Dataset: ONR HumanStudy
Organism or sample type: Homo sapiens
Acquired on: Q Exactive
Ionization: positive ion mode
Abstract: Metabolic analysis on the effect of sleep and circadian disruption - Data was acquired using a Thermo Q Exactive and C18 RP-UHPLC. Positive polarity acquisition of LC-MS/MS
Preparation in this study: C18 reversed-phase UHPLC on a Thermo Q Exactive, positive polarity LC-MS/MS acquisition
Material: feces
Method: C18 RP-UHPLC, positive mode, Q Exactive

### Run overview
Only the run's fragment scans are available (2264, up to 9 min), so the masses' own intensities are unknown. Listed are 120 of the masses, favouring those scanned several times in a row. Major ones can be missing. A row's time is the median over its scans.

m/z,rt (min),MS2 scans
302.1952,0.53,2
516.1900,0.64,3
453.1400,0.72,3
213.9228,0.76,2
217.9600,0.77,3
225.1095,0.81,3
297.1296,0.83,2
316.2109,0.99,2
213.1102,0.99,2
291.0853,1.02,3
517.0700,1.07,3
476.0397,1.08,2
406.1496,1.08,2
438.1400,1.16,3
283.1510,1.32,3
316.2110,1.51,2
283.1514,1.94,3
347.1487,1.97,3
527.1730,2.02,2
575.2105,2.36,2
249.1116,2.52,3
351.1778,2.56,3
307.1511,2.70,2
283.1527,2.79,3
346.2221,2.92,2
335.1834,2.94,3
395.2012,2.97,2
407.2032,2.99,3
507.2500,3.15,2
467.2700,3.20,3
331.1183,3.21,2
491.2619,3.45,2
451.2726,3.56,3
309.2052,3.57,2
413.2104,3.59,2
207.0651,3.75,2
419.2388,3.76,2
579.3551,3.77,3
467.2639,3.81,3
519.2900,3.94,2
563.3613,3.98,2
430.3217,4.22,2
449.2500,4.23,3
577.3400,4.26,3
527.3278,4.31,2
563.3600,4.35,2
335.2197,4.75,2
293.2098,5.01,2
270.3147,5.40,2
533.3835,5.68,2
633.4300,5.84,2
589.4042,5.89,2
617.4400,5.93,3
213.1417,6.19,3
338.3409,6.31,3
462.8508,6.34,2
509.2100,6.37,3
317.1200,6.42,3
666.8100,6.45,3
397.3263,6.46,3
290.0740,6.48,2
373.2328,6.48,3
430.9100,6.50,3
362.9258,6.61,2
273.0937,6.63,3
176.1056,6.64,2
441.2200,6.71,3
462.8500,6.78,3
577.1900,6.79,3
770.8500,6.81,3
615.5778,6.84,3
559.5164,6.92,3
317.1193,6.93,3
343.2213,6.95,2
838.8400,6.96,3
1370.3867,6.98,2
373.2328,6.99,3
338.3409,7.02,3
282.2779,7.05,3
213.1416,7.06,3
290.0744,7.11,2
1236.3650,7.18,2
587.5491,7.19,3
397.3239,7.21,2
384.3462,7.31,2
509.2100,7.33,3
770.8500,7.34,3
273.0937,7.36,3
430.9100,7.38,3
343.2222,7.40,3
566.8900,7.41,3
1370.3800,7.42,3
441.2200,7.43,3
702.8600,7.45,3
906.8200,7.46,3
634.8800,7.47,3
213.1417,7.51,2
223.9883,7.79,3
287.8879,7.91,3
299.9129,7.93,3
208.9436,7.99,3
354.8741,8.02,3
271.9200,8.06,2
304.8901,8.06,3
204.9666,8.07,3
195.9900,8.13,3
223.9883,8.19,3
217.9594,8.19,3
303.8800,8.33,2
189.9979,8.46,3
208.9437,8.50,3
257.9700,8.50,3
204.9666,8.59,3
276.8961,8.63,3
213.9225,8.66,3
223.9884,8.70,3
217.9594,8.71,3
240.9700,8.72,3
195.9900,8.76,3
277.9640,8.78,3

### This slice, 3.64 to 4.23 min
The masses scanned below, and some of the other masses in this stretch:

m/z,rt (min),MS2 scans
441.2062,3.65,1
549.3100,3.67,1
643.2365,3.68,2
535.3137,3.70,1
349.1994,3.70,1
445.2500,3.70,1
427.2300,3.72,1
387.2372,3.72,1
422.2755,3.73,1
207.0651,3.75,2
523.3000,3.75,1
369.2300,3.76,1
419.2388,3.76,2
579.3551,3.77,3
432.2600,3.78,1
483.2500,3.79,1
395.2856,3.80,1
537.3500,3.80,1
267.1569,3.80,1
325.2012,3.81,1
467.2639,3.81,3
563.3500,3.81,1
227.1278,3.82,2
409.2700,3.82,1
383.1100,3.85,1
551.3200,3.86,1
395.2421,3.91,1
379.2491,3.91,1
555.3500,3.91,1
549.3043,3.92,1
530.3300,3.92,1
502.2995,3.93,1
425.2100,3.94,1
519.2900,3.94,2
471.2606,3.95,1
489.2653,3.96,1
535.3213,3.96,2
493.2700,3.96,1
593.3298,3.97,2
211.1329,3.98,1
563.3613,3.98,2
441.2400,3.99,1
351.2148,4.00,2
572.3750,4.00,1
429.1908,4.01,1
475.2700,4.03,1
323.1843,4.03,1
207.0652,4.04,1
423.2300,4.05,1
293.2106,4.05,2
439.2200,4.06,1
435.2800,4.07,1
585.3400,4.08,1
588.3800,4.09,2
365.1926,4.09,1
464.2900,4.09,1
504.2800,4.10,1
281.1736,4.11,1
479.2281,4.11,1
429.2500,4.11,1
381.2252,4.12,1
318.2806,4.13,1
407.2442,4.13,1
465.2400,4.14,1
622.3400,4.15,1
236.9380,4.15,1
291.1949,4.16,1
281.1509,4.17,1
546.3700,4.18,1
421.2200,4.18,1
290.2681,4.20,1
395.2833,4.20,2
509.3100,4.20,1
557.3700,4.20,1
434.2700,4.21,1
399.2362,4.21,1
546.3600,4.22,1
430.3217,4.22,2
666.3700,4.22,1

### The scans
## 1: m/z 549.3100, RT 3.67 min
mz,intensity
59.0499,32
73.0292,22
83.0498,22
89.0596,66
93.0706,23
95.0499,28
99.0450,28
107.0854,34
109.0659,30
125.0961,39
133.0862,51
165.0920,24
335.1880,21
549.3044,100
By mass alone: 93.0706 C7H9+, 89.0596 C4H9O2+, 73.0292 C3H5O2+, 59.0499 C3H7O+. No confident formula. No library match.

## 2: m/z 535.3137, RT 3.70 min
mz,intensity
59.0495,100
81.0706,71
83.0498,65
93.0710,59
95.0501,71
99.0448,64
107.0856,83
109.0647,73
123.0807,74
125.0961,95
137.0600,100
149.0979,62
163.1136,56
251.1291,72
By mass alone: 93.0710 C7H9+, 81.0706 C6H9+, 59.0495 C3H7O+. No confident formula. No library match.

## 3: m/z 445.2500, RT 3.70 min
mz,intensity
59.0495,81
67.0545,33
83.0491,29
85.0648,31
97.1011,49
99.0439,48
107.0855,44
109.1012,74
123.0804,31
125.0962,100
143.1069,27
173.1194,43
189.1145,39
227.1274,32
By mass alone: 97.1011 C7H13+, 67.0545 C5H7+, 59.0495 C3H7O+. No confident formula. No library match.

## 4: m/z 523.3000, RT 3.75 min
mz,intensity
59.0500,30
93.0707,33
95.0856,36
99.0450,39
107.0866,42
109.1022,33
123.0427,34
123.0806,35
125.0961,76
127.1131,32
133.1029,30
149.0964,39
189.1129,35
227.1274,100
By mass alone: 127.1131 C8H15O+, 109.1022 C8H13+, 107.0866 C8H11+, 93.0707 C7H9+, 59.0500 C3H7O+. No confident formula. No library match.

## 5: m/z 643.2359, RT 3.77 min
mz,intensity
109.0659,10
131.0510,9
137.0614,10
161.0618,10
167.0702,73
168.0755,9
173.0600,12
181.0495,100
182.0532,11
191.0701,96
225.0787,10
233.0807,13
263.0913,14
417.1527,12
Likely formula C33H38O13 ([M+H]+, ion C33H39O13+). This scan alone may not settle the call. Estimated probability 0.84.
Peaks:
  m/z 109.0659 C7H9O+
  m/z 167.0702 C9H11O3+
  m/z 173.0600 C11H9O2+
  m/z 181.0495 C9H9O4+
  m/z 191.0701 C11H11O3+
  m/z 233.0807 C13H13O4+
  m/z 263.0913 C14H15O5+
  m/z 417.1527 C22H25O8+

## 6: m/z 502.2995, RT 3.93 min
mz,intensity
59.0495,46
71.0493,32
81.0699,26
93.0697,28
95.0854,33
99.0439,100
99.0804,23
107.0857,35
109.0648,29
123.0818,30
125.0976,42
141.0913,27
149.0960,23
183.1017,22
Ion formula probably C25H44NO9+. This ion alone may not settle the call. Estimated probability 0.88.
Peaks:
  m/z 59.0495 C3H7O+
  m/z 71.0493 C4H7O+
  m/z 81.0699 C6H9+
  m/z 93.0697 C7H9+
  m/z 95.0854 C7H11+
  m/z 99.0439 C5H7O2+
  m/z 99.0804 C6H11O+
  m/z 107.0857 C8H11+
  m/z 109.0648 C7H9O+
  m/z 141.0913 C8H13O2+
  m/z 149.0960 C10H13O+
  m/z 183.1017 C10H15O3+

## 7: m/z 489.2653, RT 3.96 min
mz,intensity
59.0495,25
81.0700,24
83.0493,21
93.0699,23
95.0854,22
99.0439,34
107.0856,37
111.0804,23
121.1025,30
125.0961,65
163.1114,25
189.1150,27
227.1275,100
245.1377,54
Ion formula probably C24H41O10+. This ion alone may not settle the call. Estimated probability 0.63.
Peaks:
  m/z 59.0495 C3H7O+
  m/z 81.0700 C6H9+
  m/z 83.0493 C5H7O+
  m/z 93.0699 C7H9+
  m/z 95.0854 C7H11+
  m/z 99.0439 C5H7O2+
  m/z 107.0856 C8H11+
  m/z 111.0804 C7H11O+
  m/z 121.1025 C9H13+
  m/z 163.1114 C11H15O+
  m/z 227.1275 C12H19O4+
  m/z 245.1377 C12H21O5+

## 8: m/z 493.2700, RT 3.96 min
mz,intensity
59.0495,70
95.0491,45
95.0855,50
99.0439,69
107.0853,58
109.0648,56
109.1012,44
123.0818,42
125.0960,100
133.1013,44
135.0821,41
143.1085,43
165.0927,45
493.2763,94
By mass alone: 133.1013 C10H13+, 59.0495 C3H7O+. No confident formula. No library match.

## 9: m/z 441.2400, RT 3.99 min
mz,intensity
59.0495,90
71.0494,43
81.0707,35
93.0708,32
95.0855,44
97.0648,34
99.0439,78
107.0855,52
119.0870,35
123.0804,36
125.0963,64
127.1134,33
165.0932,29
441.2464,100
By mass alone: 127.1134 C8H15O+, 93.0708 C7H9+, 81.0707 C6H9+, 59.0495 C3H7O+. Ranked ion formulas (unconfirmed): C22H37N2O5S+ 0.09. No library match.

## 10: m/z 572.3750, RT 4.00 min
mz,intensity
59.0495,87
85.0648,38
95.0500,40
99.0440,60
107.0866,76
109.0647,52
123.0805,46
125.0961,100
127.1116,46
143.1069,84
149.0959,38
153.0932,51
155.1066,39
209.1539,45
Ion formula probably C30H54NO9+. This spectrum alone may not be enough to confirm it. Estimated probability 0.62.
Peaks:
  m/z 59.0495 C3H7O+
  m/z 85.0648 C5H9O+
  m/z 95.0500 C6H7O+
  m/z 99.0440 C5H7O2+
  m/z 107.0866 C8H11+
  m/z 109.0647 C7H9O+
  m/z 127.1116 C8H15O+
  m/z 143.1069 C8H15O2+
  m/z 149.0959 C10H13O+
  m/z 155.1066 C9H15O2+
  m/z 209.1539 C13H21O2+

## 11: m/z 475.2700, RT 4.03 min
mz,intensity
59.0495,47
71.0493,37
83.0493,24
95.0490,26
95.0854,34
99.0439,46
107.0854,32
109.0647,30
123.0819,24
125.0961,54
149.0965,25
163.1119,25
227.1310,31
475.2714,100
By mass alone: 59.0495 C3H7O+. No confident formula. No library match.

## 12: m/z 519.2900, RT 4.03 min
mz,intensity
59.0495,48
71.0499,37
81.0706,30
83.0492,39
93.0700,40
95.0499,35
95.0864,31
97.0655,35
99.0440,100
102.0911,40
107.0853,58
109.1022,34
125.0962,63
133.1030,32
Ion formula probably C27H44NaO8+. This scan alone may not settle the call. Estimated probability 0.65.
Peaks:
  m/z 59.0495 C3H7O+
  m/z 71.0499 C4H7O+
  m/z 81.0706 C6H9+
  m/z 83.0492 C5H7O+
  m/z 93.0700 C7H9+
  m/z 95.0499 C6H7O+
  m/z 95.0864 C7H11+
  m/z 97.0655 C6H9O+
  m/z 99.0440 C5H7O2+
  m/z 107.0853 C8H11+
  m/z 109.1022 C8H13+

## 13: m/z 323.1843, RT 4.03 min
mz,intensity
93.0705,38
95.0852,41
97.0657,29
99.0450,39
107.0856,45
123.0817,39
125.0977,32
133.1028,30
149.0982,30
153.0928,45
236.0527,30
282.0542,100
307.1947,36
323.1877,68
Ion formula probably C18H27O5+. This scan alone may not settle the call. Estimated probability 0.70.
Peaks:
  m/z 93.0705 C7H9+
  m/z 95.0852 C7H11+
  m/z 97.0657 C6H9O+
  m/z 99.0450 C5H7O2+
  m/z 107.0856 C8H11+
  m/z 133.1028 C10H13+
  m/z 323.1877 precursor

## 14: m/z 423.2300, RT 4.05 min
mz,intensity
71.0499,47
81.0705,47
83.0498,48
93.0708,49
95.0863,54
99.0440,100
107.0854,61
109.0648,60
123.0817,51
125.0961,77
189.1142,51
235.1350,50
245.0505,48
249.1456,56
By mass alone: 95.0863 C7H11+, 93.0708 C7H9+, 81.0705 C6H9+. No confident formula. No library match.

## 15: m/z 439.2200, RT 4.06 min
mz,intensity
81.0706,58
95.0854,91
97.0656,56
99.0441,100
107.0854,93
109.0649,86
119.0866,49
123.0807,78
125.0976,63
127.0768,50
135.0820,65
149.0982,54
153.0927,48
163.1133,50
By mass alone: 127.0768 C7H11O2+, 81.0706 C6H9+. No confident formula. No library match.

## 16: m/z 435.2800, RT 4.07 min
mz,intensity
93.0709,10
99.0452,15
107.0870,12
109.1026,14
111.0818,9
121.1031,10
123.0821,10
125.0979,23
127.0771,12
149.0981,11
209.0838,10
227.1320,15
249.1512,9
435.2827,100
By mass alone: 111.0818 C7H11O+, 109.1026 C8H13+, 107.0870 C8H11+, 93.0709 C7H9+. No confident formula. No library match.

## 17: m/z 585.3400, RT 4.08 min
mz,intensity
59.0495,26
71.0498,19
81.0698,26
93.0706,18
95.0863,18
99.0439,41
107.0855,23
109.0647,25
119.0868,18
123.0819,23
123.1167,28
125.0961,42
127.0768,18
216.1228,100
By mass alone: 127.0768 C7H11O2+, 95.0863 C7H11+, 93.0706 C7H9+, 59.0495 C3H7O+. No confident formula. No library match.

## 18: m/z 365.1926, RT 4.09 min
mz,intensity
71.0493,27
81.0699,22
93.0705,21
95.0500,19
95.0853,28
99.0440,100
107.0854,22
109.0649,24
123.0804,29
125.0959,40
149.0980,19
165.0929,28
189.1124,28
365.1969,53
By mass alone: 93.0705 C7H9+. No confident formula. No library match.

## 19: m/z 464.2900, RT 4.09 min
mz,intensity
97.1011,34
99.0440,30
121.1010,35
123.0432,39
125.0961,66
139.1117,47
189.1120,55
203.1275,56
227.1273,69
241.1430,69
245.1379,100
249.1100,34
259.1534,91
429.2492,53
By mass alone: 97.1011 C7H13+. No confident formula. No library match.

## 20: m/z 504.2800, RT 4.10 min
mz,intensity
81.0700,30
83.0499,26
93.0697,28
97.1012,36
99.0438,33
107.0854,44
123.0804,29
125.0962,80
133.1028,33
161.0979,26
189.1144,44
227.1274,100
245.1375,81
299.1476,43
Ranked ion formulas (unconfirmed): C24H42NO10+ 0.50. The first would be C24H38O10 as [M+NH4]+. If C24H42NO10+: assigned ions: 299.1476 C15H23O6+, 245.1375 C12H21O5+, 227.1274 C12H19O4+, 133.1028 C10H13+, 107.0854 C8H11+, 99.0438 C5H7O2+, 97.1012 C7H13+, 93.0697 C7H9+, 83.0499 C5H7O+, 81.0700 C6H9+. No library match.

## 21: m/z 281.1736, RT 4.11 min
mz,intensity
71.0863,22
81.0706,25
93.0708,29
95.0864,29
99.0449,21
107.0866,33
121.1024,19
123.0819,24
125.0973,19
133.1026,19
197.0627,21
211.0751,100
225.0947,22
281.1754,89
Ion formula probably C16H25O4+. Estimated probability 0.80.
Peaks:
  m/z 71.0863 C5H11+
  m/z 81.0706 C6H9+
  m/z 93.0708 C7H9+
  m/z 95.0864 C7H11+
  m/z 99.0449 C5H7O2+
  m/z 107.0866 C8H11+
  m/z 121.1024 C9H13+
  m/z 133.1026 C10H13+
  m/z 281.1754 precursor

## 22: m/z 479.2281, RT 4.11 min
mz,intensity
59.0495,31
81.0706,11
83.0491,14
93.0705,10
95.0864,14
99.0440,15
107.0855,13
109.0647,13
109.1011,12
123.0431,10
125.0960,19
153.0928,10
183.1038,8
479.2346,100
By mass alone: 95.0864 C7H11+, 93.0705 C7H9+, 81.0706 C6H9+, 59.0495 C3H7O+. No confident formula. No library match. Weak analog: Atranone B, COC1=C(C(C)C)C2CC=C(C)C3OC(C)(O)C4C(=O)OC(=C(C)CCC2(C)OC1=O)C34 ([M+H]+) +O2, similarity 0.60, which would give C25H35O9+.

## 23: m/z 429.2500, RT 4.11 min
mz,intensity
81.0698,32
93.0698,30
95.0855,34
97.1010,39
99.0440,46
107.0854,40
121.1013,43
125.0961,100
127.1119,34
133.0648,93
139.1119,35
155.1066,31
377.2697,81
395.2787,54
Ion formula C22H37O8+; adduct and structure open. This scan alone may not settle the call. Estimated probability 0.96.
Peaks:
  m/z 81.0698 C6H9+
  m/z 93.0698 C7H9+
  m/z 95.0855 C7H11+
  m/z 97.1010 C7H13+
  m/z 99.0440 C5H7O2+
  m/z 107.0854 C8H11+
  m/z 121.1013 C9H13+
  m/z 127.1119 C8H15O+
  m/z 133.0648 C9H9O+
  m/z 139.1119 C9H15O+
  m/z 155.1066 C9H15O2+

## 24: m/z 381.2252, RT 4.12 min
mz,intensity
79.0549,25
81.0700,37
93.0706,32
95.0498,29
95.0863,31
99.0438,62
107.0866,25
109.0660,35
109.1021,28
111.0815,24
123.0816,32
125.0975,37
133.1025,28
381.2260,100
Ion formula probably C21H33O6+. Estimated probability 0.64.
Peaks:
  m/z 79.0549 C6H7+
  m/z 81.0700 C6H9+
  m/z 93.0706 C7H9+
  m/z 95.0498 C6H7O+
  m/z 95.0863 C7H11+
  m/z 99.0438 C5H7O2+
  m/z 107.0866 C8H11+
  m/z 109.0660 C7H9O+
  m/z 109.1021 C8H13+
  m/z 111.0815 C7H11O+
  m/z 133.1025 C10H13+
  m/z 381.2260 precursor

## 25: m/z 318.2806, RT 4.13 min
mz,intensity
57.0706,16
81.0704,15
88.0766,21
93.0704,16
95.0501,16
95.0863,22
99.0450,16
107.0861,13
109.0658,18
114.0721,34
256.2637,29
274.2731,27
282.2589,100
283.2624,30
Precursor loses 2 H2O to 282.2589. By mass alone: 107.0861 C8H11+, 95.0863 C7H11+, 93.0704 C7H9+, 88.0766 C4H10NO+, 81.0704 C6H9+, 57.0706 C4H9+. No confident formula. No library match.

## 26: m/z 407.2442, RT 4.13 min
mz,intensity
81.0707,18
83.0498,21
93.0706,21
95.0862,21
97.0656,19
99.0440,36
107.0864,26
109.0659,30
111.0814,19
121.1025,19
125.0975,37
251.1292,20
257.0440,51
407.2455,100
By mass alone: 121.1025 C9H13+, 107.0864 C8H11+, 95.0862 C7H11+, 93.0706 C7H9+, 81.0707 C6H9+. No confident formula. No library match.

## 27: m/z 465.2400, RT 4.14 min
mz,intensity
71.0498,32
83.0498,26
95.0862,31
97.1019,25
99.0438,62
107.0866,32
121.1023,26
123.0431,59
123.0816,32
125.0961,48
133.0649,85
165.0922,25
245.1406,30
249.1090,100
Likely formula C23H38O8 ([M+Na]+, ion C23H38NaO8+). This ion alone may not settle the call. Estimated probability 0.87.
Peaks:
  m/z 71.0498 C4H7O+
  m/z 83.0498 C5H7O+
  m/z 95.0862 C7H11+
  m/z 97.1019 C7H13+
  m/z 99.0438 C5H7O2+
  m/z 107.0866 C8H11+
  m/z 121.1023 C9H13+
  m/z 133.0649 C9H9O+
  m/z 165.0922 C10H13O2+
  m/z 245.1406 C12H21O5+
  m/z 249.1090 C12H18NaO4+

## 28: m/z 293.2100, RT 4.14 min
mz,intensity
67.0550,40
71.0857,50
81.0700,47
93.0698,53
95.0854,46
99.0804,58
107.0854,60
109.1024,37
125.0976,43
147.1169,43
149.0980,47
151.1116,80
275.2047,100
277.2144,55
By mass alone: 109.1024 C8H13+, 71.0857 C5H11+, 67.0550 C5H7+. No confident formula. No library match.

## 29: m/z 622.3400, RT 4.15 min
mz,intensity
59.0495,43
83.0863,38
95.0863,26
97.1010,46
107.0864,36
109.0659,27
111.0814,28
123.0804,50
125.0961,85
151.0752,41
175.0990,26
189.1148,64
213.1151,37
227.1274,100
By mass alone: 107.0864 C8H11+, 97.1010 C7H13+, 95.0863 C7H11+, 83.0863 C6H11+, 59.0495 C3H7O+. No confident formula. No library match.

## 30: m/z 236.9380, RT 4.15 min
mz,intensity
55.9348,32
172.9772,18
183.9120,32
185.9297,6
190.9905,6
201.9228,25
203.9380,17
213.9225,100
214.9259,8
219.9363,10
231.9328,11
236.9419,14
Reads as inorganic or metal-containing ion. Estimated probability 0.80.

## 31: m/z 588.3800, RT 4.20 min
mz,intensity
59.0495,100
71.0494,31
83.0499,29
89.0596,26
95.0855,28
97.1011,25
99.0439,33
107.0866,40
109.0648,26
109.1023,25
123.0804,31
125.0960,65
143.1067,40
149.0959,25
By mass alone: 109.1023 C8H13+, 107.0866 C8H11+, 97.1011 C7H13+, 89.0596 C4H9O2+, 59.0495 C3H7O+. No confident formula. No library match.

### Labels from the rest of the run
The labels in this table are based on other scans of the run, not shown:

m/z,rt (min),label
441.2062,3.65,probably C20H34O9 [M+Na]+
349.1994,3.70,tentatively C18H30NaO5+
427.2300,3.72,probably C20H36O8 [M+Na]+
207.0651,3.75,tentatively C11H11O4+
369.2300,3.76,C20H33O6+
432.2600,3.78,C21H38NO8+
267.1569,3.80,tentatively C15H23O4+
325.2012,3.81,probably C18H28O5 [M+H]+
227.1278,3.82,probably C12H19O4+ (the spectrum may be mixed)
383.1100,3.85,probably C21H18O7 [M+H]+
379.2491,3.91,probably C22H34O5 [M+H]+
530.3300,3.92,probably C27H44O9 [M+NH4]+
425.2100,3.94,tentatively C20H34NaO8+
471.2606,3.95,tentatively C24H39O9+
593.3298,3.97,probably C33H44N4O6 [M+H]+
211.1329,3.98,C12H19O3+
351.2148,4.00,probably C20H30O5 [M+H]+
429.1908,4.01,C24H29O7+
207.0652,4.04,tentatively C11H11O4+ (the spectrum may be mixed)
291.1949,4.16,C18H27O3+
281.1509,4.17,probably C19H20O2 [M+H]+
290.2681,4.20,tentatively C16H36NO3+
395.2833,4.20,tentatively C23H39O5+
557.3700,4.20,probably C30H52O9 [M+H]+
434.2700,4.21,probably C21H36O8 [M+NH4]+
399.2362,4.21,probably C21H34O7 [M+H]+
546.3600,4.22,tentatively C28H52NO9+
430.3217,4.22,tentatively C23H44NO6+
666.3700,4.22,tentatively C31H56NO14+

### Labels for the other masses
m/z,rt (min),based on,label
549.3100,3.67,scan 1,unassigned
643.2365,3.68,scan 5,probably C33H38O13 [M+H]+
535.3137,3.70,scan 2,unassigned
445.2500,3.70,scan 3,unassigned
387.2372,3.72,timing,probably [M+H-H2O]+ of the molecule that gives 427.2300 (C20H36O8)
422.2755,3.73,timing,probably [M+NH4]+ of the molecule that gives 427.2300 (C20H36O8)
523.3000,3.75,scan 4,unassigned
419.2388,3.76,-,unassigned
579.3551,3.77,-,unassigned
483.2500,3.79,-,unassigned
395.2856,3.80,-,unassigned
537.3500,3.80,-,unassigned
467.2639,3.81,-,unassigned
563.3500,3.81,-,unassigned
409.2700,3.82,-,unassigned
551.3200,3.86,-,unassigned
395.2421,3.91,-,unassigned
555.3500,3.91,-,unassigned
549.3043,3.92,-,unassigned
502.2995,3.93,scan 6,tentatively C25H44NO9+
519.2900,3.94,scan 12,tentatively C27H44NaO8+
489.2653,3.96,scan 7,tentatively C24H41O10+
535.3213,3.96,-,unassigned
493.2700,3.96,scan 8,unassigned
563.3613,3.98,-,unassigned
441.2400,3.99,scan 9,unassigned
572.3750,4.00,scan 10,tentatively C30H54NO9+
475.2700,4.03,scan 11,unassigned
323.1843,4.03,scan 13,tentatively C18H27O5+
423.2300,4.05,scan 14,unassigned
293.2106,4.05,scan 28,unassigned
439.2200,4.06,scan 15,unassigned
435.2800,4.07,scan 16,unassigned
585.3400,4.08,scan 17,unassigned
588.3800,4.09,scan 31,unassigned
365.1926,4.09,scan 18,unassigned
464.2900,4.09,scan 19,unassigned
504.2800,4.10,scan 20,unassigned
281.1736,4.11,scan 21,tentatively C16H25O4+
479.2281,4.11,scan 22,unassigned
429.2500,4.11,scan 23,probably C22H37O8+
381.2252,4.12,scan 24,tentatively C21H33O6+
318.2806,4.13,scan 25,unassigned
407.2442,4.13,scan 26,unassigned
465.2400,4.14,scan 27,probably C23H38O8 [M+Na]+
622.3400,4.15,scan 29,unassigned
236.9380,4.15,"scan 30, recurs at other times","probably an inorganic or metal-containing ion (perhaps background, or a peak's tail)"
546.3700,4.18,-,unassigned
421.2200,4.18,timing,probably [M+Na]+ of the molecule that gives 399.2362 (C21H34O7)
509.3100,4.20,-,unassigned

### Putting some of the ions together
- At 3.72 min, 3 masses probably come from one molecule, C20H36O8: 427.2300 [M+Na]+, 422.2755 [M+NH4]+ and 387.2372 [M+H-H2O]+.
- At 4.21 min, 2 masses probably come from one molecule, C21H34O7: 399.2362 [M+H]+ and 421.2200 [M+Na]+.